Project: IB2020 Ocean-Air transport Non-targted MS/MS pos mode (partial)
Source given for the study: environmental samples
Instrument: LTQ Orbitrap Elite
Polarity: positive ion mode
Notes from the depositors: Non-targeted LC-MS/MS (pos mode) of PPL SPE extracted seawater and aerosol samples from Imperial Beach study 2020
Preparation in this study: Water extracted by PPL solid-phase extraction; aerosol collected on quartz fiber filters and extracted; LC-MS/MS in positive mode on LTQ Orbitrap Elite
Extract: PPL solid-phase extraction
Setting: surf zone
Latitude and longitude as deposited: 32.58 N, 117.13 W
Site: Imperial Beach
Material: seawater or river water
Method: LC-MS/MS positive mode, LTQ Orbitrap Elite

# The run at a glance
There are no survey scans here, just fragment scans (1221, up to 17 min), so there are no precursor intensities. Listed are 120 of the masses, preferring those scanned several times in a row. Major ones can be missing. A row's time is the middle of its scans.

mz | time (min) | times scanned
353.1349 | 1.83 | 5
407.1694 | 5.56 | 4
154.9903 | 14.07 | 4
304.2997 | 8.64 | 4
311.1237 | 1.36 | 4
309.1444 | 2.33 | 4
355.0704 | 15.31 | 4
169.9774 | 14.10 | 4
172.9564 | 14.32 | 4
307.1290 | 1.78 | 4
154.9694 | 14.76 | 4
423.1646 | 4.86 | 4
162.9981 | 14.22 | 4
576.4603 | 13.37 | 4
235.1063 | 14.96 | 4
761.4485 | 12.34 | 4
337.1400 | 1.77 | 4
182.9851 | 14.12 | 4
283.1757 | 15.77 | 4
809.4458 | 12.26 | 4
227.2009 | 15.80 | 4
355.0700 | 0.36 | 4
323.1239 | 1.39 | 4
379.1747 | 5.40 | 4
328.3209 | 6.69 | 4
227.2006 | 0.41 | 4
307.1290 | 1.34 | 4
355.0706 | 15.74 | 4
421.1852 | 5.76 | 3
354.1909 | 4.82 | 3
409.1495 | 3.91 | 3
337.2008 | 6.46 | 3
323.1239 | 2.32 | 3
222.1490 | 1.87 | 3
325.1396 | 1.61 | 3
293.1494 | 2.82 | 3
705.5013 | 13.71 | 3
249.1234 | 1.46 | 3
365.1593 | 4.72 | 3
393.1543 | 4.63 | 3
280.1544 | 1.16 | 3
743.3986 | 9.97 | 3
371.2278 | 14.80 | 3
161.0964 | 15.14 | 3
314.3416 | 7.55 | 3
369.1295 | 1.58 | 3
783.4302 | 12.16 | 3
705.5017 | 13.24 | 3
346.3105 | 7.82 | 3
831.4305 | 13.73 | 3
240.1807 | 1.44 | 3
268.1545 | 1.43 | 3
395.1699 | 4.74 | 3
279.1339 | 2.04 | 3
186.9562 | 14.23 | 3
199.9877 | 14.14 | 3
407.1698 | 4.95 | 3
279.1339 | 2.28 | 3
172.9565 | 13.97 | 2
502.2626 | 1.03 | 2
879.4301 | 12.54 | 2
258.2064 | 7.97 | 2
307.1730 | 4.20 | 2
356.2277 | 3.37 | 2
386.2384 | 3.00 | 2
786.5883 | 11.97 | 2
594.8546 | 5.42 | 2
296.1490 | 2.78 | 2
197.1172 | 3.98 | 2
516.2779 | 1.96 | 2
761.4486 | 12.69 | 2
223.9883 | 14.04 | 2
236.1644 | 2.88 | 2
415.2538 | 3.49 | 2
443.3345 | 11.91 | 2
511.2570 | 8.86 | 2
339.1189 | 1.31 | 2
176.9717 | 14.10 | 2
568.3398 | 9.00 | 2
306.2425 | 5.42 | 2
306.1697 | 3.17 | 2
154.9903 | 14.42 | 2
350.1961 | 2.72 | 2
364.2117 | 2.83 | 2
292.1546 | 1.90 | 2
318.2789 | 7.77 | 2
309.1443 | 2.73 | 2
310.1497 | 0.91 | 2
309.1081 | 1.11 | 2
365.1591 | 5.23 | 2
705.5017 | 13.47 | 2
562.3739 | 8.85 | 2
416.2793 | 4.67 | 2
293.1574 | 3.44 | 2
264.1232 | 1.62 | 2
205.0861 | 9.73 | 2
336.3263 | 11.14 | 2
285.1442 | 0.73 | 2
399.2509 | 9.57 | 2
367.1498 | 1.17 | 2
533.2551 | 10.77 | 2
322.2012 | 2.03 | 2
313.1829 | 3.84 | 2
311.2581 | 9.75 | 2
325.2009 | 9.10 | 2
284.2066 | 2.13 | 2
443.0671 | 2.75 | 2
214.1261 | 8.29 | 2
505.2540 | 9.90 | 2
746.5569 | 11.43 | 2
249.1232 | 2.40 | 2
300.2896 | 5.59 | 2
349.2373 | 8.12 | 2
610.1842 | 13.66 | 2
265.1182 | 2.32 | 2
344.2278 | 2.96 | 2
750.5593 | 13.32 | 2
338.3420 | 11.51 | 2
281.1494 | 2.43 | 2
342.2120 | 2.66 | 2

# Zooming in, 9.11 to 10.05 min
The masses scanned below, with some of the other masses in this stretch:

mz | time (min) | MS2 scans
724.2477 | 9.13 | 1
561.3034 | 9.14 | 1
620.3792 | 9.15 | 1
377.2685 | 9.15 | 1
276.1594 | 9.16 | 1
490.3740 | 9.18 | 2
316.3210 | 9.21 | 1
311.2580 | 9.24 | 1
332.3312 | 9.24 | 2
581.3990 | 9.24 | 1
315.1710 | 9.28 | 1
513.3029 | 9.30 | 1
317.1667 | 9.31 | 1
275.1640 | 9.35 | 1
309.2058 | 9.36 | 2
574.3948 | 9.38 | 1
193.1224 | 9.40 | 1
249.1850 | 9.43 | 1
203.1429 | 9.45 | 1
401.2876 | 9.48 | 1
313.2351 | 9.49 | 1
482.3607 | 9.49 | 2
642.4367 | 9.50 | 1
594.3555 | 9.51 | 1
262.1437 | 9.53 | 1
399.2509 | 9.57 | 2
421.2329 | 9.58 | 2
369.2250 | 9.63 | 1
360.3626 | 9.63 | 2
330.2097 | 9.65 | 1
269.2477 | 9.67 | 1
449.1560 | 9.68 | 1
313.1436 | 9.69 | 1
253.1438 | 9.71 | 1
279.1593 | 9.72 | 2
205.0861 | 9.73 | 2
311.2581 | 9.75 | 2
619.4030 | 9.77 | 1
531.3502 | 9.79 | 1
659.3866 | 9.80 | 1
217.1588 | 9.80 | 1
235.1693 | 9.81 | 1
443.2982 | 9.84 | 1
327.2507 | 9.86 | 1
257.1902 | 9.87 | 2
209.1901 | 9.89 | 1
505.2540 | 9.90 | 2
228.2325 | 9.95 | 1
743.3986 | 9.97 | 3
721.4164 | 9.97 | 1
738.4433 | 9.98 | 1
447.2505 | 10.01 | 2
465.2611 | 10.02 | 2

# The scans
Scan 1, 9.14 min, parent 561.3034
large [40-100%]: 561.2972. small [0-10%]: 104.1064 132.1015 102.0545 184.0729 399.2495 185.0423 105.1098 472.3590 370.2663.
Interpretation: Mass differences fit C6H10O5 to 399.2495. By mass alone: 132.1015 C6H14NO2+, 104.1064 C5H14NO+, 102.0545 C4H8NO2+. Possible markers: 104.1064 (choline).

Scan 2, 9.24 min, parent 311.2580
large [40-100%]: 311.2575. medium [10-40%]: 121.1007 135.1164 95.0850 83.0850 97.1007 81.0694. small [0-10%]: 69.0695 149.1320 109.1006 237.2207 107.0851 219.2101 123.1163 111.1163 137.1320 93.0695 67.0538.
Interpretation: Ion C19H35O3+, likely [M+H-H2O]+ of C19H36O4; structure open. (p = 0.88). Likely class: Glycerolipids.
Peaks:
  67.0538 = C5H7+
  69.0695 = C5H9+
  81.0694 = C6H9+
  83.0850 = C6H11+
  93.0695 = C7H9+
  95.0850 = C7H11+
  97.1007 = C7H13+
  107.0851 = C8H11+
  109.1006 = C8H13+
  111.1163 = C8H15+
  121.1007 = C9H13+
  123.1163 = C9H15+
  135.1164 = C10H15+
  137.1320 = C10H17+
  149.1320 = C11H17+
  219.2101 = C16H27+ loss of C3H8O3
  237.2207 = C16H29O+ loss of C3H6O2
  311.2575 = precursor

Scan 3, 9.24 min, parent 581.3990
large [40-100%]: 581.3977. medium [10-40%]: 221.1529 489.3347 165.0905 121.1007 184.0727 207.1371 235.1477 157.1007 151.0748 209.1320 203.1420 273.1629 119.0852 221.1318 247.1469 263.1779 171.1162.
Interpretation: Ranked ion formulas (unconfirmed): C40H53O3+, score 0.83. If right, neutral C40H52O3, [M+H]+. If C40H53O3+: assigned product ions: 489.3347 C33H45O3+, 273.1629 C21H21+, 263.1779 C20H23+, 247.1469 C19H19+, 235.1477 C18H19+, 221.1529 C14H21O2+, 221.1318 C17H17+, 209.1320 C16H17+, 207.1371 C13H19O2+, 203.1420 C14H19O+, 171.1162 C13H15+, 165.0905 C10H13O2+, 157.1007 C12H13+, 151.0748 C9H11O2+, 121.1007 C9H13+, 119.0852 C9H11+. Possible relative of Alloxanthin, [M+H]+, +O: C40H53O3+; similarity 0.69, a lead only.

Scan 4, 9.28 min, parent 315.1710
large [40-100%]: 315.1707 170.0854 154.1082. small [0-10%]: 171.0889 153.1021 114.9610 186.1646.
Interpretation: By mass alone: 154.1082 C6H12N5+, 153.1021 C8H13N2O+.

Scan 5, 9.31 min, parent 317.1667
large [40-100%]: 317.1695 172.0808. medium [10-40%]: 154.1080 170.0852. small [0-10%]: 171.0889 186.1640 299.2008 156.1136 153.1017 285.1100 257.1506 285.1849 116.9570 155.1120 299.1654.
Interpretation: By mass alone: 154.1080 C6H12N5+, 153.1017 C8H13N2O+.

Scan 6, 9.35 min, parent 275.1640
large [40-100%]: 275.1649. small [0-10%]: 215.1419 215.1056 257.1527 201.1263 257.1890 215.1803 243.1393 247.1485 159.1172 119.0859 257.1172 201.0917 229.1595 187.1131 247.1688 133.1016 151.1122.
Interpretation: Mass differences fit H2O to 257.1527, CO to 247.1688, C2H4O2 to 215.1419. Ranked ion formulas (unconfirmed): C17H23O3+, score 0.78. If C17H23O3+: fragment formulas: 257.1527 C17H21O2+, 247.1688 C16H23O2+, 215.1419 C15H19O+, 215.1056 C14H15O2+, 201.1263 C14H17O+, 119.0859 C9H11+.

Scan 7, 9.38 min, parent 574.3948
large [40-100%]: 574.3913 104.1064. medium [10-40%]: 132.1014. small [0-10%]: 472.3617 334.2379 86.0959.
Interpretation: By mass alone: 132.1014 C6H14NO2+, 104.1064 C5H14NO+. Possible markers: 104.1064 (choline).

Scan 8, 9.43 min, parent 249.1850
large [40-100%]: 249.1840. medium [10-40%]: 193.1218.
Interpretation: [M+H]+ of C16H24O2, probably 3',5'-Bis(tert-butyl)-4'-hydroxyacetophenone, CC(=O)c1cc(C(C)(C)C)c(O)c(C(C)(C)C)c1. (p = 0.84).
Peaks:
  193.1218 = C12H17O2+ (*c1cc(C(C)=O)cc(C(C)(C)C)c1O)
  249.1840 = precursor
Candidates for C16H24O2 [M+H]+, with the chance of each:
  3',5'-Bis(tert-butyl)-4'-hydroxyacetophenone, CC(=O)c1cc(C(C)(C)C)c(O)c(C(C)(C)C)c1 (0.84)
  1-(3,5-dibutyl-4-hydroxyphenyl)ethanone, CCCCc1cc(C(C)=O)cc(CCCC)c1O (0.04)
  other (0.12)

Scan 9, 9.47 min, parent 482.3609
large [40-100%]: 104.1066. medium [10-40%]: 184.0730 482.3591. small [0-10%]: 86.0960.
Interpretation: Probably LPC O-16:0, C24H52NO6P, as [M+H]+. (p = 0.84).
Peaks:
  86.0960 = C5H12N+
  104.1066 = C5H14NO+
  184.0730 = C5H15NO4P+
  482.3591 = precursor

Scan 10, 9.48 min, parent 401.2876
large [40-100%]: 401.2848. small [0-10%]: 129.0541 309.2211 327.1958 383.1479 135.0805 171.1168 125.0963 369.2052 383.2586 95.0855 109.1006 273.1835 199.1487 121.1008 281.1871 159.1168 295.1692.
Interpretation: Composition C20H42NaO6+; not identified further. This ion alone may not settle the call.

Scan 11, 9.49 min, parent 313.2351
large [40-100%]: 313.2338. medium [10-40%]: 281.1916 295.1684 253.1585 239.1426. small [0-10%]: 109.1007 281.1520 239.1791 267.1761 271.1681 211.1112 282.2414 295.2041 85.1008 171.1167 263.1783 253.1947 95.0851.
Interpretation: Composition C16H34NaO4+; not identified further. This ion alone may not settle the call.

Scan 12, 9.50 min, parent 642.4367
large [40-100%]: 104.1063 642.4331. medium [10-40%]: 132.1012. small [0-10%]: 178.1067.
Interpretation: Best ion formula, uncertain: C38H60NO7+. (p = 0.70).
Peaks:
  104.1063 = C5H14NO+
  132.1012 = C6H14NO2+
  178.1067 = C7H16NO4+
  642.4331 = precursor
Candidates for C38H59NO7 [M+H]+, with the chance of each:
  CCC=CCC=CCC=CCC=CCC=CCC=CCC=CCC=CCCC(=O)OCC(O)COC(OCC[N+](C)(C)C)C(=O)[O-] (in silico) (0.14)
  other (0.86)

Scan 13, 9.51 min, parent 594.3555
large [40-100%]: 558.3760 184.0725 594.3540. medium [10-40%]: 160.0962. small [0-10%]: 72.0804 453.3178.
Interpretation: Mass differences fit HCl to 558.3760. By mass alone: 160.0962 C7H14NO3+, 72.0804 C4H10N+.

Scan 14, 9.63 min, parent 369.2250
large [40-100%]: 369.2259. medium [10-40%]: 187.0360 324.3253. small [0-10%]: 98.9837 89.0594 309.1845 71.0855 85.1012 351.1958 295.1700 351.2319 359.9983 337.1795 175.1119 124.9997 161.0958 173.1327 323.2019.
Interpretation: By mass alone: 89.0594 C4H9O2+, 85.1012 C6H13+, 71.0855 C5H11+. Possible markers: 89.0594 (polyethylene glycol unit).

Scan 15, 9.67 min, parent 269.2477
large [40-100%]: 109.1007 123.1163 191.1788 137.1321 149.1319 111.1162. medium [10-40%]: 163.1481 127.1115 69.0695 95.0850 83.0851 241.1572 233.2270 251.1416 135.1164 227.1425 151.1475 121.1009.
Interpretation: Ion C17H33O2+, likely [M+H]+ of C17H32O2; structure open. (p = 0.80).
Peaks:
  69.0695 = C5H9+
  83.0851 = C6H11+
  95.0850 = C7H11+
  109.1007 = C8H13+
  111.1162 = C8H15+
  121.1009 = C9H13+
  123.1163 = C9H15+
  127.1115 = C8H15O+
  135.1164 = C10H15+
  137.1321 = C10H17+
  151.1475 = C11H19+
  191.1788 = C14H23+
Candidates for C17H32O2 [M+H]+, with the chance of each:
  CC(O)CC1C(C)(O)CCC2C(C)(C)CCCC21C (0.12)
  CC1CC(C)(C)C2CCC(C)(O)C(CCO)C2(C)C1 (0.03)
  other (0.85)

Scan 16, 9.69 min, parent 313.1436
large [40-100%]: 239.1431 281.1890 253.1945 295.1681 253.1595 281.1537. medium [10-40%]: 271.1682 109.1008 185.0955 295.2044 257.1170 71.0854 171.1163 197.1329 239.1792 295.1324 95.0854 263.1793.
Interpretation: Best ion formula, uncertain: C19H21O4+.

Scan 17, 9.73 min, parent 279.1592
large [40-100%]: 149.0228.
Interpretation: Tentatively Dibutyl phthalate, CCCCOC(=O)c1ccccc1C(=O)OCCCC or a related isomer (C16H22O4, [M+H]+). (p = 0.50). Likely class: Benzene and substituted derivatives.
Peaks:
  149.0228 = C8H5O3+

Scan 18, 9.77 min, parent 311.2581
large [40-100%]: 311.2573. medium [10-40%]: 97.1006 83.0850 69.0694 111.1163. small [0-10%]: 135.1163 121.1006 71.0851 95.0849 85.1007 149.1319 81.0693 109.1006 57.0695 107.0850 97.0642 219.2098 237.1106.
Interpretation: Composition C19H35O3+; not identified further. (p = 1.00). Likely class: Glycerolipids.
Peaks:
  57.0695 = C4H9+
  69.0694 = C5H9+
  71.0851 = C5H11+
  81.0693 = C6H9+
  83.0850 = C6H11+
  85.1007 = C6H13+
  95.0849 = C7H11+
  97.0642 = C6H9O+
  97.1006 = C7H13+
  107.0850 = C8H11+
  109.1006 = C8H13+
  111.1163 = C8H15+
  121.1006 = C9H13+
  135.1163 = C10H15+
  149.1319 = C11H17+
  219.2098 = C16H27+ loss of C3H8O3
  311.2573 = precursor

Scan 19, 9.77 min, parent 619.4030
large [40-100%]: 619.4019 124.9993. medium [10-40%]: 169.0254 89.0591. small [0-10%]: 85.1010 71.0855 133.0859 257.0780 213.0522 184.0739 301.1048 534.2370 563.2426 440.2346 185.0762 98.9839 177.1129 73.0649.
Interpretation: Best ion formula, uncertain: C30H60NaO11+. This ion alone may not settle the call. (p = 0.73).
Peaks:
  71.0855 = C5H11+
  73.0649 = C4H9O+
  85.1010 = C6H13+
  89.0591 = C4H9O2+
  133.0859 = C6H13O3+
  619.4019 = precursor

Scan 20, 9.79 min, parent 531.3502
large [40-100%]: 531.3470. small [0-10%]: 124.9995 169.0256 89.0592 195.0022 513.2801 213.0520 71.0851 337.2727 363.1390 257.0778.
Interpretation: Ion C26H52NaO9+, likely [M+Na]+ of C26H52O9; structure open. This ion alone may not settle the call. (p = 0.91).
Peaks:
  71.0851 = C5H11+
  89.0592 = C4H9O2+
  531.3470 = precursor

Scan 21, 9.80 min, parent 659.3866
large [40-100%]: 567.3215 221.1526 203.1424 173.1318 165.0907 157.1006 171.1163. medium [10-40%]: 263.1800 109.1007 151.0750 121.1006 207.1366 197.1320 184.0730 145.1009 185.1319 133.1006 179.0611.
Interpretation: By mass alone: 173.1318 C13H17+, 171.1163 C13H15+, 165.0907 C10H13O2+, 157.1006 C12H13+, 151.0750 C9H11O2+, 145.1009 C11H13+, 133.1006 C10H13+, 121.1006 C9H13+, 109.1007 C8H13+.

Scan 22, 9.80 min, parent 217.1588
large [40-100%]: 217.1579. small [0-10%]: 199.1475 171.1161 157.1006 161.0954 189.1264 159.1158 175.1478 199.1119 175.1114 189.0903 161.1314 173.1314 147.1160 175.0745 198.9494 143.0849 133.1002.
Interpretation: Composition C15H21O+; not identified further. (p = 1.00).
Peaks:
  133.1002 = C10H13+ loss of C5H8O
  143.0849 = C11H11+ loss of C4H10O
  147.1160 = C11H15+ loss of C4H6O
  157.1006 = C12H13+ loss of C3H8O
  159.1158 = C12H15+ loss of C3H6O
  161.0954 = C11H13O+ loss of C4H8
  161.1314 = C12H17+ loss of C3H4O
  171.1161 = C13H15+ loss of C2H6O
  173.1314 = C13H17+ loss of C2H4O
  175.1114 = C12H15O+ loss of C3H6
  175.1478 = C13H19+ loss of C2H2O
  189.1264 = C13H17O+ loss of C2H4
  199.1475 = C15H19+ loss of H2O
  217.1579 = precursor

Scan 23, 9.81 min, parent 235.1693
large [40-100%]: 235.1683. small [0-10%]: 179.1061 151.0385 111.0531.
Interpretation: Ion C15H23O2+, likely [M+H]+ of C15H22O2; structure open.

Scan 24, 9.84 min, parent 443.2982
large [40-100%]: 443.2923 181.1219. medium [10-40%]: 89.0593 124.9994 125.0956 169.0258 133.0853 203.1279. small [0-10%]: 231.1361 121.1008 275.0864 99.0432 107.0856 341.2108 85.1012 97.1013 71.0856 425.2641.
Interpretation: Best ion formula, uncertain: C22H44NaO7+. A better scan would help confirm this. (p = 0.71).
Peaks:
  71.0856 = C5H11+
  85.1012 = C6H13+
  89.0593 = C4H9O2+
  97.1013 = C7H13+
  99.0432 = C5H7O2+
  107.0856 = C8H11+
  121.1008 = C9H13+
  125.0956 = C8H13O+
  133.0853 = C6H13O3+
  181.1219 = C11H17O2+
  231.1361 = C15H19O2+
  443.2923 = precursor
Candidates for C22H44O7 [M+Na]+, with the chance of each:
  3,6,9,12,15-Pentaoxaheptacosanoicacid, CCCCCCCCCCCCOCCOCCOCCOCCOCC(=O)O (0.26)
  other (0.74)

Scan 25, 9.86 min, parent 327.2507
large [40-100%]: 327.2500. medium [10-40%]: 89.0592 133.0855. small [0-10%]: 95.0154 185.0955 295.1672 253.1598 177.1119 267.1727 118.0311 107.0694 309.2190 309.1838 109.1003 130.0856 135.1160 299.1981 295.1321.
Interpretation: Ion C17H36NaO4+, likely [M+Na]+ of C17H36O4; structure open. This ion alone may not settle the call. (p = 0.86).
Peaks:
  107.0694 = C4H11O3+
  109.1003 = C8H13+
  135.1160 = C10H15+
  327.2500 = precursor

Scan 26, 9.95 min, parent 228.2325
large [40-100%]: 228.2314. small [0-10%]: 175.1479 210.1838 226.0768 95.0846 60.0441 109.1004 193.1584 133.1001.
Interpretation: Composition C14H30NO+; not identified further. A better scan would help confirm this.

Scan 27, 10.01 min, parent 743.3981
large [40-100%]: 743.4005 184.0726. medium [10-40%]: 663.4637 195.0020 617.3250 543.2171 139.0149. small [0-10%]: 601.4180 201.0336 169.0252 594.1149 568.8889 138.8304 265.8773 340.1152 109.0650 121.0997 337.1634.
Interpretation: Not annotated.

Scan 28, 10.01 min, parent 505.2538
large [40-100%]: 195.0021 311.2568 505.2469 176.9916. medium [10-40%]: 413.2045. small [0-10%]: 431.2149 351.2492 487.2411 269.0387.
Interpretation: Lipid LPG 16:1 (C22H43O9P, [M+Na]+); chains and positions are not fixed. (p = 0.99).
Peaks:
  176.9916 = C3H7NaO5P+
  195.0021 = C3H9NaO6P+
  269.0387 = C6H15NaO8P+
  311.2568 = C19H35O3+
  351.2492 = C19H36NaO4+
  413.2045 = C19H35NaO6P+ loss of C3H8O3
  431.2149 = C19H37NaO7P+ loss of C3H6O2
  487.2411 = C22H41NaO8P+ loss of H2O
  505.2469 = precursor

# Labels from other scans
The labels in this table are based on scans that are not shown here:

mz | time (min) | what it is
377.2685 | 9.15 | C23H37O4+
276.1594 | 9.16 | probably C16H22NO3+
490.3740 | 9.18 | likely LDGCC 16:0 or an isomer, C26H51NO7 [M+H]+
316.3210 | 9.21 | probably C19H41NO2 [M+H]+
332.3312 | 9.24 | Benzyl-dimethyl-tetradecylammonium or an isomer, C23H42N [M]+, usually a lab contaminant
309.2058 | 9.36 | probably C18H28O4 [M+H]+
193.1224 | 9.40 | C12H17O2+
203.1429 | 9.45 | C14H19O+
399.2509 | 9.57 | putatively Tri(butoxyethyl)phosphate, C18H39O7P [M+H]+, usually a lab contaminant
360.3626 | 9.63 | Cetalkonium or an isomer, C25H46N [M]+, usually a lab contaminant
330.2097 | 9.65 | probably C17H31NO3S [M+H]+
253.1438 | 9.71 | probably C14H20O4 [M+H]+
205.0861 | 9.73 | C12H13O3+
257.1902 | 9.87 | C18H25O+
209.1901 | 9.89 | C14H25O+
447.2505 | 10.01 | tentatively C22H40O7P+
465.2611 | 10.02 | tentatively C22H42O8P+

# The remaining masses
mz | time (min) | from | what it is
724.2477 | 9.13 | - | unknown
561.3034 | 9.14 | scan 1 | unknown
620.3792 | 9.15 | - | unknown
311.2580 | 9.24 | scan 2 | probably C19H36O4 [M+H-H2O]+
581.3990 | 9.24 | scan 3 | unknown
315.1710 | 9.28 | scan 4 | unknown
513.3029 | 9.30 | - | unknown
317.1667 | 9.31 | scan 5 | unknown
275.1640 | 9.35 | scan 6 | unknown
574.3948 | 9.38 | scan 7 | unknown
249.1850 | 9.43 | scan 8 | likely 3',5'-Bis(tert-butyl)-4'-hydroxyacetophenone, C16H24O2 [M+H]+, usually a lab contaminant
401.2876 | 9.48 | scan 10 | probably C20H42NaO6+
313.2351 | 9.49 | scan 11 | probably C16H34NaO4+
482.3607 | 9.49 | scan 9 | likely LPC O-16:0, C24H52NO6P [M+H]+
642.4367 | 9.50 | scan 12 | tentatively C38H60NO7+
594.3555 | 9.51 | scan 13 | unknown
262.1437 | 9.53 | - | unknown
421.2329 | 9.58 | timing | probably [M+Na]+ of the molecule that gives 399.2509 (putatively Tri(butoxyethyl)phosphate), usually a lab contaminant
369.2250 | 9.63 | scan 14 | unknown
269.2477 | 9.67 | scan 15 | probably C17H32O2 [M+H]+
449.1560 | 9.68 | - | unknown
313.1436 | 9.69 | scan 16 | tentatively C19H21O4+
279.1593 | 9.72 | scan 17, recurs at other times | tentatively Dibutyl phthalate or an isomer, C16H22O4 [M+H]+, usually a lab contaminant (perhaps background, or a peak's tail)
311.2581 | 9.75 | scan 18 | C19H35O3+
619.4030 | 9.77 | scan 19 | tentatively C30H60NaO11+
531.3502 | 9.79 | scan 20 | probably C26H52O9 [M+Na]+
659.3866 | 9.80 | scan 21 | unknown
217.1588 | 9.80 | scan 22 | C15H21O+
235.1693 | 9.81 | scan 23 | probably C15H22O2 [M+H]+
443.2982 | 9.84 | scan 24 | tentatively C22H44NaO7+
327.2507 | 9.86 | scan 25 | probably C17H36O4 [M+Na]+
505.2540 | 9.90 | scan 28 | LPG 16:1, C22H43O9P [M+Na]+
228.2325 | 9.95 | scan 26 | probably C14H30NO+
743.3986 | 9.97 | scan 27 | unknown
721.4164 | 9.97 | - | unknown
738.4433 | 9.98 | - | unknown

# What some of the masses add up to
- At 9.57 min, 2 masses probably come from one molecule, putatively Tri(butoxyethyl)phosphate (C18H39O7P), usually a lab contaminant: 399.2509 [M+H]+ and 421.2329 [M+Na]+.